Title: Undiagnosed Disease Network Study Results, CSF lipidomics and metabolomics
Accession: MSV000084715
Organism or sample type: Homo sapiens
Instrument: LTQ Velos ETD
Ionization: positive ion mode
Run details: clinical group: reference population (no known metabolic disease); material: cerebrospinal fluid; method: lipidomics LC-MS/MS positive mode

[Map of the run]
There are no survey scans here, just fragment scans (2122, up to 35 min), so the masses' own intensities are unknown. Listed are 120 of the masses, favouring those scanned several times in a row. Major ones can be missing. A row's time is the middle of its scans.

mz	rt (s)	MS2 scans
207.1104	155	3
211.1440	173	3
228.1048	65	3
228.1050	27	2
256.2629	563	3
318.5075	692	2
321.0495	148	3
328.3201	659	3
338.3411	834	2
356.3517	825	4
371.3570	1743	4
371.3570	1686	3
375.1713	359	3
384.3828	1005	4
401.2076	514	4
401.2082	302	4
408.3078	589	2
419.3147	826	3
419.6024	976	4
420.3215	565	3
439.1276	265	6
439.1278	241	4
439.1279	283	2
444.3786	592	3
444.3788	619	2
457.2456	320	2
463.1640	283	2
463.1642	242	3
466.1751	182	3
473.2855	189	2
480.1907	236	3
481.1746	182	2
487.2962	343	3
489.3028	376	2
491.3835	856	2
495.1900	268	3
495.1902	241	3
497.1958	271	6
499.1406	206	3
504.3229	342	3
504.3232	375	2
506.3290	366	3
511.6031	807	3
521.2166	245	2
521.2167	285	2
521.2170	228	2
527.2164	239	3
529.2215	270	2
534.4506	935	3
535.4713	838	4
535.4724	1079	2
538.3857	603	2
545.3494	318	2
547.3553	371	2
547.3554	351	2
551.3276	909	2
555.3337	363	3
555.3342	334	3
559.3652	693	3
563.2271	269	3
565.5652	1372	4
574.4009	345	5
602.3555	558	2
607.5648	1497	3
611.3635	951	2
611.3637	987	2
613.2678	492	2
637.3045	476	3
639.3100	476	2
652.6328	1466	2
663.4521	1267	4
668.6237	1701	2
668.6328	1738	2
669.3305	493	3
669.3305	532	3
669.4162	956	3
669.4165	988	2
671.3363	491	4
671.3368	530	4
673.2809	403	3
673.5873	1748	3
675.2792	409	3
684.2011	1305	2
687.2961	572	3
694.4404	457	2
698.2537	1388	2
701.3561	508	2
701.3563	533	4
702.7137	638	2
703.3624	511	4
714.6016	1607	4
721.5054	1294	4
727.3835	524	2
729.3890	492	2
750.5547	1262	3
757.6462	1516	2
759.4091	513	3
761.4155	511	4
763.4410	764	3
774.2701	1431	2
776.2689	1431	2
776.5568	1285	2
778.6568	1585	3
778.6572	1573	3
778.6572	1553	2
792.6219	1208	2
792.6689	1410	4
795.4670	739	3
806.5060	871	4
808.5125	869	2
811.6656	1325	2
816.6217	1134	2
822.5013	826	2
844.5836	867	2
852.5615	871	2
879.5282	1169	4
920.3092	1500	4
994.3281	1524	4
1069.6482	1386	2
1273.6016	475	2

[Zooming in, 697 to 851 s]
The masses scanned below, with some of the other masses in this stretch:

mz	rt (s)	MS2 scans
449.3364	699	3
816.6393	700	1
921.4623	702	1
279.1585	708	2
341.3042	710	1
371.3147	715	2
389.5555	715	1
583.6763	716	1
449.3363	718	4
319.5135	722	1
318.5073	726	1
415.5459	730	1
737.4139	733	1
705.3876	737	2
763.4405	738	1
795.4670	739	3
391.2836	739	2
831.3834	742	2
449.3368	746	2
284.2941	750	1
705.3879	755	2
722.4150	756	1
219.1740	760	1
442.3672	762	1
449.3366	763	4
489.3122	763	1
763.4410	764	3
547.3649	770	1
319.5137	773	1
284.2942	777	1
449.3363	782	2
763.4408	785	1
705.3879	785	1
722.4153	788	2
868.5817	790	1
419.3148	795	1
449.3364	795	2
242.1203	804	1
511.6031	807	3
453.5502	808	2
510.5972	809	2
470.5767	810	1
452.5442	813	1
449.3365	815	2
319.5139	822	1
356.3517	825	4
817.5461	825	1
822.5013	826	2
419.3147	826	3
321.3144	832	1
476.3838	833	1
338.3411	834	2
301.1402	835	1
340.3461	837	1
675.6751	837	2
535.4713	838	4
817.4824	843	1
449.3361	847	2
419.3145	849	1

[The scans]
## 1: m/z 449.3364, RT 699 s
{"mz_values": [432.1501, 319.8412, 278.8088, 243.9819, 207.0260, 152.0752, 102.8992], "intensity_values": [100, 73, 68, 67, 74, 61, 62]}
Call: Tentative composition C26H45N2O4+. This scan alone may not settle the call. Much of the strong signal is not assigned to this ion.

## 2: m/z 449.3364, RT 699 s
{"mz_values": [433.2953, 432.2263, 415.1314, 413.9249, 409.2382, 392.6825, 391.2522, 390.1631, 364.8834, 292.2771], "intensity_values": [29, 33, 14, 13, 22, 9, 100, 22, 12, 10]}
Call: Tentative composition C26H45N2O4+. This scan alone may not settle the call. Much of the strong signal is not assigned to this ion.

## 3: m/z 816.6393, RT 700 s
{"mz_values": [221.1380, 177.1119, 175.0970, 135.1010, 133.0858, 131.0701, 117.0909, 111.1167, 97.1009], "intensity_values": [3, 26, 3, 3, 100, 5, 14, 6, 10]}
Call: C42H90NO13+; most likely C42H86O13 as [M+NH4]+. No structure assigned. (p = 0.93).
Structure candidates for C42H86O13 [M+NH4]+, most likely first: CCCCCCCCCCCCCCCCCCOCCOCCOCCOCCOCCOCCOCCOCCOCCOCCOCCOCCO 0.49; not listed 0.51
Fragment ions: 97.1009 C7H13+; 111.1167 C8H15+; 117.0909 C6H13O2+; 131.0701 C6H11O3+; 133.0858 C6H13O3+; 177.1119 C8H17O4+

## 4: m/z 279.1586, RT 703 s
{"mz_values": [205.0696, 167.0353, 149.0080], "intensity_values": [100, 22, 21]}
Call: Composition C16H23O4+; not identified further. This scan alone may not settle the call. Much of the strong signal is not assigned to this ion.

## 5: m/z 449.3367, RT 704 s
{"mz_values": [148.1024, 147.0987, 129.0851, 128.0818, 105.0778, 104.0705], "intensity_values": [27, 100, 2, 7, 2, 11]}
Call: Tentative composition C26H45N2O4+. This scan alone may not settle the call. Much of the strong signal is not assigned to this ion.

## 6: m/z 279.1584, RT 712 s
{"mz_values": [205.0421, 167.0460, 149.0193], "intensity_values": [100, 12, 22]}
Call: Tentative composition C16H23O4+. Much of the strong signal is not assigned to this ion.

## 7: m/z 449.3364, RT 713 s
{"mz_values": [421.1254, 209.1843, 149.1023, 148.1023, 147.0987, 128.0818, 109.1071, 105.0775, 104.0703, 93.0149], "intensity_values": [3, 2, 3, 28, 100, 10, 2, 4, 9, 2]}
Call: Tentative composition C26H45N2O4+. This scan alone may not settle the call. Much of the strong signal is not assigned to this ion.

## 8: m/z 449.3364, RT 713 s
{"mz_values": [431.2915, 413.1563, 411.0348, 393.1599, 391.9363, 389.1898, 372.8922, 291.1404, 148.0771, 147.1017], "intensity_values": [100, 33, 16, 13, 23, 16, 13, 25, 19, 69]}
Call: Tentative composition C26H45N2O4+. This scan alone may not settle the call.

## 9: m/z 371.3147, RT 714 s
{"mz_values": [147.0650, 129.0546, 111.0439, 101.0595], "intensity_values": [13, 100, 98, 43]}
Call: Tentatively Di(2-ethylhexyl) adipate, CCCCC(CC)COC(=O)CCCCC(=O)OCC(CC)CCCC (C22H42O4, [M+H]+). This scan alone may not settle the call. (p = 0.52).
Structure candidates for C22H42O4 [M+H]+, most likely first: Di(2-ethylhexyl) adipate, CCCCC(CC)COC(=O)CCCCC(=O)OCC(CC)CCCC 0.52; Dioctyl adipate, CCCCCCCCOC(=O)CCCCC(=O)OCCCCCCCC 0.09; not listed 0.39
Fragment ions: 101.0595 C5H9O2+; 111.0439 C6H7O2+; 129.0546 C6H9O3+; 147.0650 C6H11O4+

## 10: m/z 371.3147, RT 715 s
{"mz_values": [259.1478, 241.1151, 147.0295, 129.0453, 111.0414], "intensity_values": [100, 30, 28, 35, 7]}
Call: Composition C22H43O4+; not identified further. This scan alone may not settle the call. Much of the strong signal is not assigned to this ion.

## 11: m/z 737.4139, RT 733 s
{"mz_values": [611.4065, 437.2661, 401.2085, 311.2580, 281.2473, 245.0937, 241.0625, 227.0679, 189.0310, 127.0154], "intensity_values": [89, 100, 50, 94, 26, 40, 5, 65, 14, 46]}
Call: Tentative formulas, best first: C45H57N2O7+, score 0.12. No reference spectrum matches.

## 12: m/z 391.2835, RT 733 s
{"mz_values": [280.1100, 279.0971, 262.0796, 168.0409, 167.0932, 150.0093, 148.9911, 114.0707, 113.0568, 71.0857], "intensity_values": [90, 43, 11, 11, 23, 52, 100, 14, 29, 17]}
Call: Tentative composition C24H39O4+. This scan alone may not settle the call. Much of the strong signal is not assigned to this ion.

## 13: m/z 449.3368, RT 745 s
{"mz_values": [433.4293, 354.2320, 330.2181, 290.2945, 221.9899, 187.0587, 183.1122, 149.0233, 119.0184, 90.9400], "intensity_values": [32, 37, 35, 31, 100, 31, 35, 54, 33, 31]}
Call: Tentative composition C26H45N2O4+. This scan alone may not settle the call.

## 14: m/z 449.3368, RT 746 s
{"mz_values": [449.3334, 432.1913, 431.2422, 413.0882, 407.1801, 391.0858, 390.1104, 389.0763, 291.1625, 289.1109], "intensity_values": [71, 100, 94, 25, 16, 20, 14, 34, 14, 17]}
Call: Tentative composition C26H45N2O4+. This scan alone may not settle the call. Much of the strong signal is not assigned to this ion.

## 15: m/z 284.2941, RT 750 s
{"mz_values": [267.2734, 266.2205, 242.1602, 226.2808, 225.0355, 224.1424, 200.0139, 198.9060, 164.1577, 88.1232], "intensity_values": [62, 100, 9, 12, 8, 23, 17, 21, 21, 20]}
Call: Tentative composition C18H38NO+.

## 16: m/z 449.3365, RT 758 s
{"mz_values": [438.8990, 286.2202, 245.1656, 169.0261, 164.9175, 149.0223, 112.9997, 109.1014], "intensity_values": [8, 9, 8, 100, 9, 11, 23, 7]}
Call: Tentative composition C26H45N2O4+. This scan alone may not settle the call. (p = 0.78).
Fragment ions: 109.1014 C8H13+; 112.9997 C3HN2O3+; 149.0223 C8H5O3+; 169.0261 C6H5N2O4+; 245.1656 C15H21N2O+

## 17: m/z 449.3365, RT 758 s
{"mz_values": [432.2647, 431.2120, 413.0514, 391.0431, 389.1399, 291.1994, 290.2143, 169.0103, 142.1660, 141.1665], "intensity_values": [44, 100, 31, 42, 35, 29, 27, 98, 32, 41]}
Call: Tentative composition C26H45N2O4+. This scan alone may not settle the call. Much of the strong signal is not assigned to this ion.

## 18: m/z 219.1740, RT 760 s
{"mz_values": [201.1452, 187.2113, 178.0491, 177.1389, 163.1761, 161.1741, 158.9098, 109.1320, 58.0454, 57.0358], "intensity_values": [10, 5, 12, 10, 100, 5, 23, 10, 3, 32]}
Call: Tentative composition C15H23O+. This scan alone may not settle the call. Much of the strong signal is not assigned to this ion.

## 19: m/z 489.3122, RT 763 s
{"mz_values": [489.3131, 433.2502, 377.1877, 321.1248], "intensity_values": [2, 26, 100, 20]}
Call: C29H46O4P+; most likely C29H45O4P as [M+H]+. No structure assigned. (p = 0.92).
Structure candidates for C29H45O4P [M+H]+, most likely first: bis(2,4-ditert-butylphenyl) methyl phosphate, COP(=O)(Oc1ccc(C(C)(C)C)cc1C(C)(C)C)Oc1ccc(C(C)(C)C)cc1C(C)(C)C 0.37; not listed 0.63
Fragment ions: 321.1248 C17H22O4P+; 377.1877 C21H30O4P+; 433.2502 C25H38O4P+ loss of C4H8; 489.3131 C29H46O4P+ (precursor)

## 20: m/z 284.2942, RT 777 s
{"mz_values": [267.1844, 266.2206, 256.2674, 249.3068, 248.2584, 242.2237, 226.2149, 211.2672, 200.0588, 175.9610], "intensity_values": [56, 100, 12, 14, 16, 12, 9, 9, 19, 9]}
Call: Tentative composition C18H38NO+. This scan alone may not settle the call.

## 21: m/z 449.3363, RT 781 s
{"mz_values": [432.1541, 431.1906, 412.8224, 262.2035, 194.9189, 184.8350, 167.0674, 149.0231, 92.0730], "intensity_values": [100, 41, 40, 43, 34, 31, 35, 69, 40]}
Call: Tentative composition C26H45N2O4+. This scan alone may not settle the call.

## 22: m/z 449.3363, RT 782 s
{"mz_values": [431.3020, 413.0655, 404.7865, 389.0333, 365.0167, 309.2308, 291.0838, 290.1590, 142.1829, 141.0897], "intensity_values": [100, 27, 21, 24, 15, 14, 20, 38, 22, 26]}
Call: Tentative composition C26H45N2O4+. This scan alone may not settle the call. Much of the strong signal is not assigned to this ion.

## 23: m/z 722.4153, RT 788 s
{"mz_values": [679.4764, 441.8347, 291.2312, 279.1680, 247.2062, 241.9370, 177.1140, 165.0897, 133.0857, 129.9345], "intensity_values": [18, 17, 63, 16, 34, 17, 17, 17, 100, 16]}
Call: Tentative formulas, best first: C35H64NO12S+, score 0.11. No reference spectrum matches.

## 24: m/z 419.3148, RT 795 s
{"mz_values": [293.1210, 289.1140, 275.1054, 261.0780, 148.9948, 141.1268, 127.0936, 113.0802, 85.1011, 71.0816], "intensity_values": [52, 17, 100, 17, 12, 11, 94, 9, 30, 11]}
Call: Composition C26H43O4+; not identified further. This scan alone may not settle the call. Much of the strong signal is not assigned to this ion.

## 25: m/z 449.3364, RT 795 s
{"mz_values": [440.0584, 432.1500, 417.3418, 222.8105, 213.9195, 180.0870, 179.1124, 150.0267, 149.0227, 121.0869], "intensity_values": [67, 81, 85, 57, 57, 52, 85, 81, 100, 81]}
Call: Composition C26H45N2O4+; not identified further. This scan alone may not settle the call.

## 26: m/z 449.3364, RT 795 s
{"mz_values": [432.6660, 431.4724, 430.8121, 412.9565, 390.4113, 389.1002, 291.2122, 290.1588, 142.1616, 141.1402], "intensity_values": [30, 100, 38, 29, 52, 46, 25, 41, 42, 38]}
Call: Composition C26H45N2O4+; not identified further. This scan alone may not settle the call. Much of the strong signal is not assigned to this ion.

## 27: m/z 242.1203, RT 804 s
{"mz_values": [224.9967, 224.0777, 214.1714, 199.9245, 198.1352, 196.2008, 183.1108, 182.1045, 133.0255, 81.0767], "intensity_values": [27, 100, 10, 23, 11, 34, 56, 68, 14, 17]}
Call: No formula scored well. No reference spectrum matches.

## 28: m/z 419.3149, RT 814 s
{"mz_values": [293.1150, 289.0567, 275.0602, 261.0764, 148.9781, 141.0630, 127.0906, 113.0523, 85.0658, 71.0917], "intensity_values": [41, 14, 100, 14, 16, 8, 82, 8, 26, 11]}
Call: Tentative composition C26H43O4+. This scan alone may not settle the call. Much of the strong signal is not assigned to this ion.

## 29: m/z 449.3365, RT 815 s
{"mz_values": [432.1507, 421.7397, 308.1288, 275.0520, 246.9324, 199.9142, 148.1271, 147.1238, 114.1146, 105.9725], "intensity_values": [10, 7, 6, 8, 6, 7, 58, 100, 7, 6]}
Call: Tentative composition C26H45N2O4+. This scan alone may not settle the call. Much of the strong signal is not assigned to this ion.

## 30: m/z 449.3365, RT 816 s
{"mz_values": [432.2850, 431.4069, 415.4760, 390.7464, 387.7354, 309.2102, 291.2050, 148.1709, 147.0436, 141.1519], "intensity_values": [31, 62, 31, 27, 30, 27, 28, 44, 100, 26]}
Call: Tentative composition C26H45N2O4+. This scan alone may not settle the call. Much of the strong signal is not assigned to this ion.

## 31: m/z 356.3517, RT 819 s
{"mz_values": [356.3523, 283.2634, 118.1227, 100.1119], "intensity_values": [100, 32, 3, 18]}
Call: Likely 2-(diethylamino)ethyl hexadecanoate, CCCCCCCCCCCCCCCC(=O)OCCN(CC)CC or a close isomer (C22H45NO2, [M+H]+). (p = 0.75).
Fragment ions: 100.1119 C6H14N+; 118.1227 C6H16NO+; 283.2634 C18H35O2+ loss of C4H11N; 356.3523 C22H46NO2+ (precursor)

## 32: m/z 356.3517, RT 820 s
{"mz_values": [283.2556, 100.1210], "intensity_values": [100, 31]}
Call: Tentative composition C22H46NO2+. This scan alone may not settle the call. Much of the strong signal is not assigned to this ion.

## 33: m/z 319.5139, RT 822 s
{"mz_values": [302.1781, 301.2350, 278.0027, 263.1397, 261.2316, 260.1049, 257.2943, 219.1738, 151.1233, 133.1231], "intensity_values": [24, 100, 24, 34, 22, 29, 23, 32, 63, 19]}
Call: No formula scored well. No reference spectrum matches.

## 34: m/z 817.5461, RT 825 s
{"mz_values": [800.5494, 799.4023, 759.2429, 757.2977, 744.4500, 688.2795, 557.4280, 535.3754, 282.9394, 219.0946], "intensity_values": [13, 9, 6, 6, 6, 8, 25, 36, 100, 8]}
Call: Tentative composition C48H73N4O7+. Another ion of the same compound would help confirm this. Much of the strong signal is not assigned to this ion.

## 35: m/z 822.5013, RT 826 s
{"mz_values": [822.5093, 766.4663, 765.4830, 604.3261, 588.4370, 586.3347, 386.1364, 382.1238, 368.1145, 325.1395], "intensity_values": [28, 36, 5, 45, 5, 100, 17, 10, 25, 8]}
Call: C48H69N3NaO7+; most likely C48H69N3O7 as [M+Na]+. No structure assigned. This scan alone may not settle the call. (p = 0.83).
Structure candidates for C48H69N3O7 [M+Na]+, most likely first: CC(C)(C)c1cc(Cn2c(=O)n(Cc3cc(C(C)(C)C)c(O)c(C(C)(C)C)c3)c(=O)n(Cc3cc(C(C)(C)C)c(O)c(C(C)(C)CO)c3)c2=O)cc(C(C)(C)C)c1O (in silico) 0.05; CC(C)(C)c1cc(Cn2c(=O)n(Cc3cc(C(C)(C)C)c(O)c(C(C)(C)C)c3)c(=O)n(C(O)c3cc(C(C)(C)C)c(O)c(C(C)(C)C)c3)c2=O)cc(C(C)(C)C)c1O (in silico) 0.03; CC(C)(C)c1cc(Cn2c(=O)n(Cc3cc(C(C)(C)C)c(O)c(C(C)(C)C)c3)c(=O)n(Cc3cc(C(C)(C)C)c(O)c(C(C)(C)C)c3O)c2=O)cc(C(C)(C)C)c1O (in silico) 0.03; not listed 0.89
Fragment ions: 586.3347 C38H45NNaO3+; 822.5093 C48H69N3NaO7+ (precursor)

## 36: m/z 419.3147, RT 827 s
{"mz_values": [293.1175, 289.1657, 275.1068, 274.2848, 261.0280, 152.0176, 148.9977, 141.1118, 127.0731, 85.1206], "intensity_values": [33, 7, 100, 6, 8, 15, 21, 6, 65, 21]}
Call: Tentative composition C26H43O4+. This scan alone may not settle the call. Much of the strong signal is not assigned to this ion.

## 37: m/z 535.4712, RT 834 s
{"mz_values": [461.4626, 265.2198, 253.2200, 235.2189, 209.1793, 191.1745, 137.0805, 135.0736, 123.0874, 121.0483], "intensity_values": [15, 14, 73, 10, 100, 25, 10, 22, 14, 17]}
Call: Composition C34H63O4+; not identified further. This scan alone may not settle the call.

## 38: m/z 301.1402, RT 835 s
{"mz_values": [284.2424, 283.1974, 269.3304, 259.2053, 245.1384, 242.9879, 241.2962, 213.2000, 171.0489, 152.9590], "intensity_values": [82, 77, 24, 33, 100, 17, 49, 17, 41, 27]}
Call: Composition C16H22NaO4+; not identified further. Another ion of the same compound would help confirm this.

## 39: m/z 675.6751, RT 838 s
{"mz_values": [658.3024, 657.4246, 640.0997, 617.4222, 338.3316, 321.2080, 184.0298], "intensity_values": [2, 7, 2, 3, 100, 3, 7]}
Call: Composition C44H87N2O2+; not identified further. This scan alone may not settle the call. (p = 0.96)

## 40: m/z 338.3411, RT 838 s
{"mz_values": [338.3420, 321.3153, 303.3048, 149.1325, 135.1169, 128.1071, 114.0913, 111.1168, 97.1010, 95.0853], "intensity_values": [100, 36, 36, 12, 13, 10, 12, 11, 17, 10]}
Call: A weak lead: FA 22:1 amide, C22H43NO, [M+H]+. (p = 0.60).
Fragment ions: 95.0853 C7H11+; 97.1010 C7H13+; 111.1168 C8H15+; 114.0913 C6H12NO+; 128.1071 C7H14NO+; 135.1169 C10H15+; 149.1325 C11H17+; 303.3048 C22H39+ loss of H2O + NH3; 321.3153 C22H41O+ loss of NH3; 338.3420 C22H44NO+ (precursor)

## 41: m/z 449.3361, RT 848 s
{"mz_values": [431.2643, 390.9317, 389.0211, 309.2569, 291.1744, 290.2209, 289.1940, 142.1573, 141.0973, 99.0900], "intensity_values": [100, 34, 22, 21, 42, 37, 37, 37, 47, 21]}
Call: Tentative composition C26H45N2O4+. This scan alone may not settle the call. Much of the strong signal is not assigned to this ion.

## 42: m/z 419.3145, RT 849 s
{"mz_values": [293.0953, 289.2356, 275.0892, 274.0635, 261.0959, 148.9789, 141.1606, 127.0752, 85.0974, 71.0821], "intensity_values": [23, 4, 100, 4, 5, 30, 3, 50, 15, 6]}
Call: Tentative composition C26H43O4+. This scan alone may not settle the call. Much of the strong signal is not assigned to this ion.

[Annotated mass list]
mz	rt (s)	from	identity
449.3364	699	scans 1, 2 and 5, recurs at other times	tentatively C26H45N2O4+ (the spectrum may be mixed) (perhaps background, or a peak's tail)
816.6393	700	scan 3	probably C42H86O13 [M+NH4]+
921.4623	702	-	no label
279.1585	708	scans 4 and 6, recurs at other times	probably C16H23O4+ (the spectrum may be mixed) (perhaps background, or a peak's tail)
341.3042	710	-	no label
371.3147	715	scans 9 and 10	tentatively Di(2-ethylhexyl) adipate, C22H42O4 [M+H]+, usually a lab contaminant
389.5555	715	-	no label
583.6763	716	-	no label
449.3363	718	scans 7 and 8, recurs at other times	tentatively C26H45N2O4+ (the spectrum may be mixed) (perhaps background, or a peak's tail)
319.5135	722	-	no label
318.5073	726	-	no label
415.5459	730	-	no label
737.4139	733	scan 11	no label
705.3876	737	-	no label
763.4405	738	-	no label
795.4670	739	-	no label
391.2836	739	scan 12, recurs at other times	tentatively C24H39O4+ (the spectrum may be mixed) (perhaps background, or a peak's tail)
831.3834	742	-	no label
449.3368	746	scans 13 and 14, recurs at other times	tentatively C26H45N2O4+ (perhaps background, or a peak's tail)
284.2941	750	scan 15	tentatively C18H38NO+
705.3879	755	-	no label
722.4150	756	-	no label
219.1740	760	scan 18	tentatively C15H23O+ (the spectrum may be mixed)
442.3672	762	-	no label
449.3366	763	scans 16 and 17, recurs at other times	tentatively C26H45N2O4+ (perhaps background, or a peak's tail)
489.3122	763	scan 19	probably C29H45O4P [M+H]+
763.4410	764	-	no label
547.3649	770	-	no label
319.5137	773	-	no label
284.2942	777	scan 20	tentatively C18H38NO+
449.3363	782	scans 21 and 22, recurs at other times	tentatively C26H45N2O4+ (perhaps background, or a peak's tail)
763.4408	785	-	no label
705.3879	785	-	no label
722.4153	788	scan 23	no label
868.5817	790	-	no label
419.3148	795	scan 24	probably C26H43O4+ (the spectrum may be mixed)
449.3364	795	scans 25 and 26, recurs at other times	probably C26H45N2O4+ (perhaps background, or a peak's tail)
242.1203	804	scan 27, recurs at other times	no label (perhaps background, or a peak's tail)
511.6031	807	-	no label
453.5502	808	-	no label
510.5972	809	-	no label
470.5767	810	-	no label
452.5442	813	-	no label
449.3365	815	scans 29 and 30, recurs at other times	tentatively C26H45N2O4+ (the spectrum may be mixed) (perhaps background, or a peak's tail)
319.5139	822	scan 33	no label
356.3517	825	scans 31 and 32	likely 2-(diethylamino)ethyl hexadecanoate or an isomer, C22H45NO2 [M+H]+, usually a lab contaminant
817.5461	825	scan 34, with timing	probably [M+NH4]+ of the molecule that gives 822.5013 (C48H69N3O7)
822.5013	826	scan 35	probably C48H69N3O7 [M+Na]+
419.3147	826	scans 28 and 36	tentatively C26H43O4+ (the spectrum may be mixed)
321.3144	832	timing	probably [M+H-NH3]+ of the molecule that gives 338.3411 (tentatively FA 22:1 amide), usually a lab contaminant
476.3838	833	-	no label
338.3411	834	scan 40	tentatively FA 22:1 amide, C22H43NO [M+H]+, usually a lab contaminant
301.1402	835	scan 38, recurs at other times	probably C16H22NaO4+ (perhaps background, or a peak's tail)
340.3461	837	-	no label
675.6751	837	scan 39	probably C44H87N2O2+
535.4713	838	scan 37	probably C34H63O4+
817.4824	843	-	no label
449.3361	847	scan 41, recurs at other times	tentatively C26H45N2O4+ (the spectrum may be mixed) (perhaps background, or a peak's tail)
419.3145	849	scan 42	tentatively C26H43O4+ (the spectrum may be mixed)

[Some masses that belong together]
- At 826 s, 2 masses probably come from one molecule, C48H69N3O7: 822.5013 [M+Na]+ and 817.5461 [M+NH4]+.
- At 834 s, 2 masses probably come from one molecule, tentatively FA 22:1 amide (C22H43NO), usually a lab contaminant: 338.3411 [M+H]+ and 321.3144 [M+H-NH3]+.